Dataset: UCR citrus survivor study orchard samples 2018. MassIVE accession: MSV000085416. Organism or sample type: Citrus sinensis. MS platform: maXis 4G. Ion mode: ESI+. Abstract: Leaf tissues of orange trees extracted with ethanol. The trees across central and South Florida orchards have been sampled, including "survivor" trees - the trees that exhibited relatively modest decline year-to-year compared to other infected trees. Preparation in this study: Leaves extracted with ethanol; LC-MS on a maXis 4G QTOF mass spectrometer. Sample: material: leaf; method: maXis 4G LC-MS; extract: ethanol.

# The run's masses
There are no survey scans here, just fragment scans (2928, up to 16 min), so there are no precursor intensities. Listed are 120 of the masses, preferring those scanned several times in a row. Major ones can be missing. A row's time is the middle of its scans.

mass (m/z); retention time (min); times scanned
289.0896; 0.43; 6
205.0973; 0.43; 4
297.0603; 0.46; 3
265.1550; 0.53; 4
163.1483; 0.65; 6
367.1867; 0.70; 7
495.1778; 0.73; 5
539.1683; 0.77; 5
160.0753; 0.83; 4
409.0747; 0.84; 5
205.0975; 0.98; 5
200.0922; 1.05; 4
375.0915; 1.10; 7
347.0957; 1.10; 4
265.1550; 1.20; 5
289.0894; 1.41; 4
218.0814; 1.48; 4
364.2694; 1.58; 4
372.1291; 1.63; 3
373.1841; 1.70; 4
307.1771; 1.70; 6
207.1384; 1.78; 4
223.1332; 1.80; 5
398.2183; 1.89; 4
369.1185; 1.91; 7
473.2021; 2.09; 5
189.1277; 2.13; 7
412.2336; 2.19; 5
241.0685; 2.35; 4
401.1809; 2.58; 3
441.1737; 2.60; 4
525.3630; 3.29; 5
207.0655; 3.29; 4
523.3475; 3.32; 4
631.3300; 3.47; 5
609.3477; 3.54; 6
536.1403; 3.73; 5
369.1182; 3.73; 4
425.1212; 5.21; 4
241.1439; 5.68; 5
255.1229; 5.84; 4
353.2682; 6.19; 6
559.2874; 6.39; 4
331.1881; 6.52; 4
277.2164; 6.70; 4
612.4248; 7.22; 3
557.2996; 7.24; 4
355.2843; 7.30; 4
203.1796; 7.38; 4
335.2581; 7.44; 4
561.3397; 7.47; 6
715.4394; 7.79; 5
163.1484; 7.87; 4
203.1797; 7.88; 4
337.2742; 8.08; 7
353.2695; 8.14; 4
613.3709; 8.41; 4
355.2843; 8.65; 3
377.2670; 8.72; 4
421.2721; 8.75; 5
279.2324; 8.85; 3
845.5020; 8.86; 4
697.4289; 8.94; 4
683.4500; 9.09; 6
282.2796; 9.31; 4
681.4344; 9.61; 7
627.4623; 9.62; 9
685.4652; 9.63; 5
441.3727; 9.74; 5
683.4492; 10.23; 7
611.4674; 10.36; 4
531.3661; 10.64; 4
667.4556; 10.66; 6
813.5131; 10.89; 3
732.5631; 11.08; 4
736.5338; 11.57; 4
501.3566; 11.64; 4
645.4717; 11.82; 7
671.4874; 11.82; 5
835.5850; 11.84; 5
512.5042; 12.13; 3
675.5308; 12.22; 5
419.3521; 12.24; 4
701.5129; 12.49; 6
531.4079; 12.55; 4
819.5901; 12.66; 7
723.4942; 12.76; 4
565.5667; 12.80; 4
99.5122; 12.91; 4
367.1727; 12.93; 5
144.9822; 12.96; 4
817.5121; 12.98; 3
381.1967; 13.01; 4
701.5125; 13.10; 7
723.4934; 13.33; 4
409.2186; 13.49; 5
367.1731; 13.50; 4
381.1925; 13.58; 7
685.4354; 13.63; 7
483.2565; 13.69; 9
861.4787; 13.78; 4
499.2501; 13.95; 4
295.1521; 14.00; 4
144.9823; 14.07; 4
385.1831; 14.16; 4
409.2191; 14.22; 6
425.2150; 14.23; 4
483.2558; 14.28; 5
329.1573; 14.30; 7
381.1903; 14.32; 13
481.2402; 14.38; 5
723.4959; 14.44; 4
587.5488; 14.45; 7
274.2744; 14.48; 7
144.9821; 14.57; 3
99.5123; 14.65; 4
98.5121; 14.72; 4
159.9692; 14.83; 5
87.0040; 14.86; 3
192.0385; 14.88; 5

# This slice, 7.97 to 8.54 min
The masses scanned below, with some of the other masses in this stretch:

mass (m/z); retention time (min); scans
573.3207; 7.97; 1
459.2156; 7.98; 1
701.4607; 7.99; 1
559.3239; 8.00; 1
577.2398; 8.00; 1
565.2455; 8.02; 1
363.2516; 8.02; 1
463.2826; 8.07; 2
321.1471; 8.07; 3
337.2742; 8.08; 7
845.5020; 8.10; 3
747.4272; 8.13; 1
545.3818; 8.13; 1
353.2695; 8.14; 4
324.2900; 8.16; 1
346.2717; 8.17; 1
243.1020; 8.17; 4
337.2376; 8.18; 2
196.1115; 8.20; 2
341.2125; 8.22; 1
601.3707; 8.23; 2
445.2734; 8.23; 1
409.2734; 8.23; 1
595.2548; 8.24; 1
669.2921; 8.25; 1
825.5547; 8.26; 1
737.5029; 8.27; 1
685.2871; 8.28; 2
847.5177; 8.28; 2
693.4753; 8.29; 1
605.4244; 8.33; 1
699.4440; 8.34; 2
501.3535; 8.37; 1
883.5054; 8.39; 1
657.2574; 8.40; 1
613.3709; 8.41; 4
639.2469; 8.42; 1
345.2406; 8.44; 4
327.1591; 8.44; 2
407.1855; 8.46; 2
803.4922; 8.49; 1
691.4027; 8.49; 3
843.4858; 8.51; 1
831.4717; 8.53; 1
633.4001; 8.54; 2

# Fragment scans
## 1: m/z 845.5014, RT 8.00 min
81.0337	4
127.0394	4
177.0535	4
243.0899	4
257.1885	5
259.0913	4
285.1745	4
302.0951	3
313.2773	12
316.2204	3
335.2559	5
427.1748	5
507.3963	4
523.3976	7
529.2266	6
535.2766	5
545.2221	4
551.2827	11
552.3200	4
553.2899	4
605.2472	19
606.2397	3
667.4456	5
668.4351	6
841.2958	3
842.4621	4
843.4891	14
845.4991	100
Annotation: Low-mass fragments fit 127.0394 C6H7O3+, 81.0337 C5H5O+.

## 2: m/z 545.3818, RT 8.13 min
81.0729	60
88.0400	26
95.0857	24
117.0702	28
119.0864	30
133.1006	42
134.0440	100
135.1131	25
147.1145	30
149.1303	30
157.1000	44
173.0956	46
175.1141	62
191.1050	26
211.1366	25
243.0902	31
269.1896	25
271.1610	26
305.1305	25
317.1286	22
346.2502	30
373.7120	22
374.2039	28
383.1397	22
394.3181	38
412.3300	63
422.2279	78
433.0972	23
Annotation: Low-mass fragments fit 135.1131 C5H15N2O2+, 133.1006 C10H13+, 117.0702 C9H9+, 95.0857 C7H11+.

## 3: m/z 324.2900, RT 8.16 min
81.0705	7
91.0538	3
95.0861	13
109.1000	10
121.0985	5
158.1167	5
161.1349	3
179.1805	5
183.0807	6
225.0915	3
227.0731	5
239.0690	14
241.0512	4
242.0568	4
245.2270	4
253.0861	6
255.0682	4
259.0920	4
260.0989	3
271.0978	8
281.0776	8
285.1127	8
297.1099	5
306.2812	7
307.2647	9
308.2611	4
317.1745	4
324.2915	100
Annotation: Ion formula C20H38NO2+; adduct and structure open.

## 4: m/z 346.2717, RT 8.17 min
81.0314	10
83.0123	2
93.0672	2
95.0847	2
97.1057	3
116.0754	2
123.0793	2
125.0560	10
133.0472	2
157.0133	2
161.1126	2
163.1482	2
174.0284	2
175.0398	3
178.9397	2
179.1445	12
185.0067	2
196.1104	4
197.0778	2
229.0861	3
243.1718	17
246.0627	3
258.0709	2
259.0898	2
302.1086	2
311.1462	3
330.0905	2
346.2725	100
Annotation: Ion formula C20H37NNaO2+; adduct and structure open. This ion alone may not settle the call.

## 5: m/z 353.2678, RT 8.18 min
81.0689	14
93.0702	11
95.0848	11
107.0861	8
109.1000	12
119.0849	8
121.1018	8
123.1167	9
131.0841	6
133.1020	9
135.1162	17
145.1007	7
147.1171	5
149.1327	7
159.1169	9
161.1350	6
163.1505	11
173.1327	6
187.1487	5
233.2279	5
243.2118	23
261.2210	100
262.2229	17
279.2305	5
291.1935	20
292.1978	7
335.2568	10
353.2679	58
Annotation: C21H37O4+; most likely C21H36O4 as [M+H]+. No structure assigned. Likely class: Fatty Acyls.
Peak assignments:
  81.0689 = C6H9+
  93.0702 = C7H9+
  95.0848 = C7H11+
  107.0861 = C8H11+
  119.0849 = C9H11+
  121.1018 = C9H13+
  123.1167 = C9H15+
  133.1020 = C10H13+
  135.1162 = C10H15+
  145.1007 = C11H13+
  147.1171 = C11H15+
  149.1327 = C11H17+
  159.1169 = C12H15+
  173.1327 = C13H17+
  187.1487 = C14H19+
  261.2210 = C18H29O+
  335.2568 = C21H35O3+
  353.2679 = C21H37O4+ (precursor)

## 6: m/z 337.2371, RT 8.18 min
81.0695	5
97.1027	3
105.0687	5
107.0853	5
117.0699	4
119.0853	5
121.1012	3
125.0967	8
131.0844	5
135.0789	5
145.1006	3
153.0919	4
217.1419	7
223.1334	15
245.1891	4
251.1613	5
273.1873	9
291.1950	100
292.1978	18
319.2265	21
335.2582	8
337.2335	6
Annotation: Tentatively the lipid FA 18:4;O2 ethyl ester (C20H32O4, [M+H]+).
Peak assignments:
  81.0695 = C6H9+
  107.0853 = C8H11+
  119.0853 = C9H11+
  125.0967 = C8H13O+
  223.1334 = C13H19O3+
  291.1950 = C18H27O3+
  319.2265 = C20H31O3+
  337.2335 = C20H33O4+ (precursor)

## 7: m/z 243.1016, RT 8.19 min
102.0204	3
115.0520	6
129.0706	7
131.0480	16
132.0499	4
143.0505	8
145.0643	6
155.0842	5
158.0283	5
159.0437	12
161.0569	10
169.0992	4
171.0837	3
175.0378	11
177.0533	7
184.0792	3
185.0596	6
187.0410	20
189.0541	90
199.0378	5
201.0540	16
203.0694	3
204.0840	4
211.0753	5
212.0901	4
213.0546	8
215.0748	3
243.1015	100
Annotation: C15H15O3+; most likely C15H14O3 as [M+H]+. No structure assigned. This scan alone may not settle the call.
Peak assignments:
  129.0706 = C10H9+
  145.0643 = C10H9O+
  159.0437 = C10H7O2+
  185.0596 = C12H9O2+
  189.0541 = C11H9O3+
  201.0540 = C12H9O3+
  211.0753 = C14H11O2+
  213.0546 = C13H9O3+
  243.1015 = C15H15O3+ (precursor)
Possible structures (probability):
  0.06 Auraptenol, C=C(C)C(O)Cc1c(OC)ccc2ccc(=O)oc12 as [M+H-H2O]+
  0.05 Meranzin, COc1ccc2ccc(=O)oc2c1CC(O)C(C)(C)O as [M+H-2H2O]+
  0.89 something else

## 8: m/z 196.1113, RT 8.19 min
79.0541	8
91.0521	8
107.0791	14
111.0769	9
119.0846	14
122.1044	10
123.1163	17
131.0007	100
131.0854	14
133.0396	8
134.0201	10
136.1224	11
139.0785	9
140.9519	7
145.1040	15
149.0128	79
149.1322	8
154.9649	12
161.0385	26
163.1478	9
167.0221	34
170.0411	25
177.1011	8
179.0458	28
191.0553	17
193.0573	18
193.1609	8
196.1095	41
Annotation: Low-mass fragments fit 131.0854 C10H11+, 79.0541 C6H7+.

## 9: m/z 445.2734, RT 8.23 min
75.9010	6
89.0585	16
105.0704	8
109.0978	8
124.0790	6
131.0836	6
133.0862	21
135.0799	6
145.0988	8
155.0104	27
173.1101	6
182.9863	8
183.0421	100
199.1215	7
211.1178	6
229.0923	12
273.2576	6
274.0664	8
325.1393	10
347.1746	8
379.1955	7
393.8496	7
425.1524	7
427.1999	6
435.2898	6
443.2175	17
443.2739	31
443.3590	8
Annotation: Low-mass fragments fit 133.0862 C6H13O3+, 105.0704 C8H9+.

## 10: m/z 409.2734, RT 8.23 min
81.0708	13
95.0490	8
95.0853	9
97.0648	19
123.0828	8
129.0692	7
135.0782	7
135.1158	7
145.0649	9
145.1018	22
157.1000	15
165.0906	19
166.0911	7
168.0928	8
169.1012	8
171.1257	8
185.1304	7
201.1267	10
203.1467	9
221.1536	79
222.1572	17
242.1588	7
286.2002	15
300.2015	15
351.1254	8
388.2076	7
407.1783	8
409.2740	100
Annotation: Ion formula C27H37O3+; adduct and structure open.
Peak assignments:
  81.0708 = C6H9+
  95.0490 = C6H7O+
  95.0853 = C7H11+
  97.0648 = C6H9O+
  129.0692 = C10H9+
  145.0649 = C10H9O+
  145.1018 = C11H13+
  165.0906 = C10H13O2+
  168.0928 = C13H12+•
  169.1012 = C13H13+
  201.1267 = C14H17O+
  221.1536 = C14H21O2+
  409.2740 = C27H37O3+ (precursor)

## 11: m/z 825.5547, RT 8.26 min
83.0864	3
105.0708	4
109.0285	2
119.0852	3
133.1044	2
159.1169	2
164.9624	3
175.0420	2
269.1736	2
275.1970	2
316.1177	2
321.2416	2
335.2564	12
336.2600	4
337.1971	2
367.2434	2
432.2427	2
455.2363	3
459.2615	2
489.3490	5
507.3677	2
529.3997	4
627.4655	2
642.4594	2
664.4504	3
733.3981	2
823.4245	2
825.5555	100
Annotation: Low-mass fragments fit 159.1169 C12H15+, 119.0852 C9H11+, 109.0285 C6H5O2+.

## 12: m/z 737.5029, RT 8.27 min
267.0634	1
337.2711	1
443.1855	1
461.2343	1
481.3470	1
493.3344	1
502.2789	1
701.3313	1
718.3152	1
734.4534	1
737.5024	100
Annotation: Tentative composition C36H74NaO13+. This ion alone may not settle the call.

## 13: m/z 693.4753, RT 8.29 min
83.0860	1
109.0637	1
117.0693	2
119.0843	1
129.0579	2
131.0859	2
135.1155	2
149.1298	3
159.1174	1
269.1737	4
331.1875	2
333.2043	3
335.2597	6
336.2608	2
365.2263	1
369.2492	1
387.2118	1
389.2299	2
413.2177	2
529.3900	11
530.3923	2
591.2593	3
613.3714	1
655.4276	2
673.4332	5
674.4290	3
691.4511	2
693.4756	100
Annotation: Tentative composition C34H70NaO12+. This ion alone may not settle the call.

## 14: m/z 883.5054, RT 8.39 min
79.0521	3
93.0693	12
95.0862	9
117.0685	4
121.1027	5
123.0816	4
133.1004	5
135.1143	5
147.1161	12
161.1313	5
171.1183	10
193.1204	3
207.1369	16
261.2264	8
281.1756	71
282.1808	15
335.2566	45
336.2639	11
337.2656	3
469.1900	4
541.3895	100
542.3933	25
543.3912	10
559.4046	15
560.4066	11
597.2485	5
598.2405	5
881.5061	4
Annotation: C46H75O16+; most likely C46H74O16 as [M+H]+. No structure assigned.
Peak assignments:
  93.0693 = C7H9+
  95.0862 = C7H11+
  133.1004 = C10H13+
  147.1161 = C11H15+
  281.1756 = C16H25O4+
  541.3895 = C34H53O5+
  560.4066 = C34H56O6+•

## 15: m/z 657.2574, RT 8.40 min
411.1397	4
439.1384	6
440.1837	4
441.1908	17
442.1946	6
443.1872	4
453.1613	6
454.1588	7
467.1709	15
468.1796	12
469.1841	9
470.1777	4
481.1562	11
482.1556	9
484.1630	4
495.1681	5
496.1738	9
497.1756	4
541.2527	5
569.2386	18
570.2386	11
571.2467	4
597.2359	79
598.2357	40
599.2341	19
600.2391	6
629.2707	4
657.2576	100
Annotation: Tentative composition C35H37N4O9+. This scan alone may not settle the call.

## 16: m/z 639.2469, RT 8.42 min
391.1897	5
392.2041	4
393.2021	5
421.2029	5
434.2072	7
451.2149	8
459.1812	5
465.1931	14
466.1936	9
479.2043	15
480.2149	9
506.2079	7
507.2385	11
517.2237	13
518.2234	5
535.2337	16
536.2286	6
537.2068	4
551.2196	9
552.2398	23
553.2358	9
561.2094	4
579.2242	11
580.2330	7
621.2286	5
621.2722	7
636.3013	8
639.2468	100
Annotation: C35H35N4O8+; most likely C35H34N4O8 as [M+H]+. No structure assigned. This scan alone may not settle the call.
Peak assignments:
  391.1897 = C25H27O4+
  421.2029 = C27H25N4O+
  434.2072 = C25H28N3O4+
  459.1812 = C29H23N4O2+
  465.1931 = C28H25N4O3+
  506.2079 = C31H28N3O4+
  551.2196 = C33H31N2O6+
  552.2398 = C34H34NO6+
  561.2094 = C30H31N3O8+•
  579.2242 = C33H31N4O6+
  639.2468 = C35H35N4O8+ (precursor)

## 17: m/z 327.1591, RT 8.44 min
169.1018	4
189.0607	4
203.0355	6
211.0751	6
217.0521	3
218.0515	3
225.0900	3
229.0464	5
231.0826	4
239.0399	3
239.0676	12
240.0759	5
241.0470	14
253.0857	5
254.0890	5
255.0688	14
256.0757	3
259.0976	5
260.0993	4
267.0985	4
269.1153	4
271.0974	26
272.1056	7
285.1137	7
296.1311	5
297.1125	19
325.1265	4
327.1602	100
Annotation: Ion formula C20H23O4+; adduct and structure open. This scan alone may not settle the call.

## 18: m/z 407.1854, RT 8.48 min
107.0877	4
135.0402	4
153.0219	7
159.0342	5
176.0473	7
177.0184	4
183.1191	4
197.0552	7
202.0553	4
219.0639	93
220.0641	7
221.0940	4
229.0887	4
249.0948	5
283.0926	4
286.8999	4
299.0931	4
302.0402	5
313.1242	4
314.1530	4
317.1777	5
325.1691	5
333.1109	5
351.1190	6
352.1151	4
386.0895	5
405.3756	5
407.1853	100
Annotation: Tentative composition C25H27O5+. This scan alone may not settle the call.

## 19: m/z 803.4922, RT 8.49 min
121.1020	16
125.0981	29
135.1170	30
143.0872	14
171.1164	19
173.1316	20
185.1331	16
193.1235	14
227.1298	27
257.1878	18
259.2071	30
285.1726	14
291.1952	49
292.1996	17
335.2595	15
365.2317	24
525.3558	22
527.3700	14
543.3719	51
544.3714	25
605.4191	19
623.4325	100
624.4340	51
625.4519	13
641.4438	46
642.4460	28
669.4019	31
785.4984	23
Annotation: Tentative composition C43H72NaO12+.
Peak assignments:
  121.1020 = C9H13+
  135.1170 = C10H15+
  171.1164 = C13H15+
  173.1316 = C13H17+
  185.1331 = C14H17+
  257.1878 = C16H26NaO+
  291.1952 = C18H27O3+
  335.2595 = C21H35O3+
  365.2317 = C21H33O5+
  527.3700 = C31H52NaO5+
  543.3719 = C26H55O11+
  544.3714 = C31H53NaO6+•
  605.4191 = C37H58NaO5+
  624.4340 = C37H61NaO6+•
  625.4519 = C32H65O11+
  641.4438 = C39H61O7+
  642.4460 = C37H63NaO7+•

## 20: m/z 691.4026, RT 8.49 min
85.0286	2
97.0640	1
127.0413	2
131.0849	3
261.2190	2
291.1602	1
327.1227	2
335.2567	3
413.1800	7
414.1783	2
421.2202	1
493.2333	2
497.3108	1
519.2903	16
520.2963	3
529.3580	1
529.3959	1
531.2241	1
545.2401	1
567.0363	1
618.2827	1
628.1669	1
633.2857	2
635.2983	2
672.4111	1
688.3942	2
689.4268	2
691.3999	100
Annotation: Tentative composition C36H60NaO11+. This scan alone may not settle the call.

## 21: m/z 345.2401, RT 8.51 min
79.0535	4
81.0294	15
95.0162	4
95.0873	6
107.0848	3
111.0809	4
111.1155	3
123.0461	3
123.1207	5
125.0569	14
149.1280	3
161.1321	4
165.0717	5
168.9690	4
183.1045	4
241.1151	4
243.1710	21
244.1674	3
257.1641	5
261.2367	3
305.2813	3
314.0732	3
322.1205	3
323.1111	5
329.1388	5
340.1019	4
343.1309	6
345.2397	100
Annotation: Tentative composition C20H34NaO3+.

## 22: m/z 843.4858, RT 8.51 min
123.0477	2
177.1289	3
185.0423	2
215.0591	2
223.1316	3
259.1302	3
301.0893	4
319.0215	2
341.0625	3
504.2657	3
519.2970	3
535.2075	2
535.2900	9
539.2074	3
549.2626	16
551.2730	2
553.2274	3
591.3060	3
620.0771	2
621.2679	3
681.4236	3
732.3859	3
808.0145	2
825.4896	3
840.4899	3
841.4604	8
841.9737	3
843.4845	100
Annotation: Tentative composition C45H72NaO13+. This scan alone may not settle the call.

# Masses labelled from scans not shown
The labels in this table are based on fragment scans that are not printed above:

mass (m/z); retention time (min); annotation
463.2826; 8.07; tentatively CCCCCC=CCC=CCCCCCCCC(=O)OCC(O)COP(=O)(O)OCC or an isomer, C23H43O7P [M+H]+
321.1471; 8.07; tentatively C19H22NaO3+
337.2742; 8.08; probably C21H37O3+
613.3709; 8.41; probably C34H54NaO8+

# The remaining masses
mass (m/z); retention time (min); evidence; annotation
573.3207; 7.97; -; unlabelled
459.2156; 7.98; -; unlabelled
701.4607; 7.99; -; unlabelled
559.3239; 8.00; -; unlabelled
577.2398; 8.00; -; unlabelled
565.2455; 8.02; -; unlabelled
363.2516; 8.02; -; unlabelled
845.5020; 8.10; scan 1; unlabelled
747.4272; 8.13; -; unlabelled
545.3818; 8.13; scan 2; unlabelled
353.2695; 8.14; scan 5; probably C21H36O4 [M+H]+
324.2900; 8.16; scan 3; probably C20H38NO2+
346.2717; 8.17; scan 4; probably C20H37NNaO2+
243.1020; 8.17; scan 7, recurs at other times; probably C15H14O3 [M+H]+ (perhaps background, or a peak's tail)
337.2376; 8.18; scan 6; tentatively FA 18:4;O2 ethyl ester, C20H32O4 [M+H]+
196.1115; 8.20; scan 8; unlabelled
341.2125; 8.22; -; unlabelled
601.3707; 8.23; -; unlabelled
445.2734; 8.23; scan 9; unlabelled
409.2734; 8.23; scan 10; C27H37O3+
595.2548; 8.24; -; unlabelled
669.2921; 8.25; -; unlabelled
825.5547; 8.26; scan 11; unlabelled
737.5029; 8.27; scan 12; tentatively C36H74NaO13+
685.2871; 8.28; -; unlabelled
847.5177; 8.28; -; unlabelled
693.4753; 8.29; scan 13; tentatively C34H70NaO12+
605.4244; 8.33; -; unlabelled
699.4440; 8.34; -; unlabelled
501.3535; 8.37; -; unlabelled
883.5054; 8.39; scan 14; probably C46H74O16 [M+H]+
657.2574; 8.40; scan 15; tentatively C35H37N4O9+
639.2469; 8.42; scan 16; probably C35H34N4O8 [M+H]+
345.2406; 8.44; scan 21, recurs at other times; tentatively C20H34NaO3+ (perhaps background, or a peak's tail)
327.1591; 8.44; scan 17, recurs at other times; probably C20H23O4+ (perhaps background, or a peak's tail)
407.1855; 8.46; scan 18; tentatively C25H27O5+
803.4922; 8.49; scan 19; tentatively C43H72NaO12+
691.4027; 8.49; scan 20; tentatively C36H60NaO11+
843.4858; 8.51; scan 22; tentatively C45H72NaO13+
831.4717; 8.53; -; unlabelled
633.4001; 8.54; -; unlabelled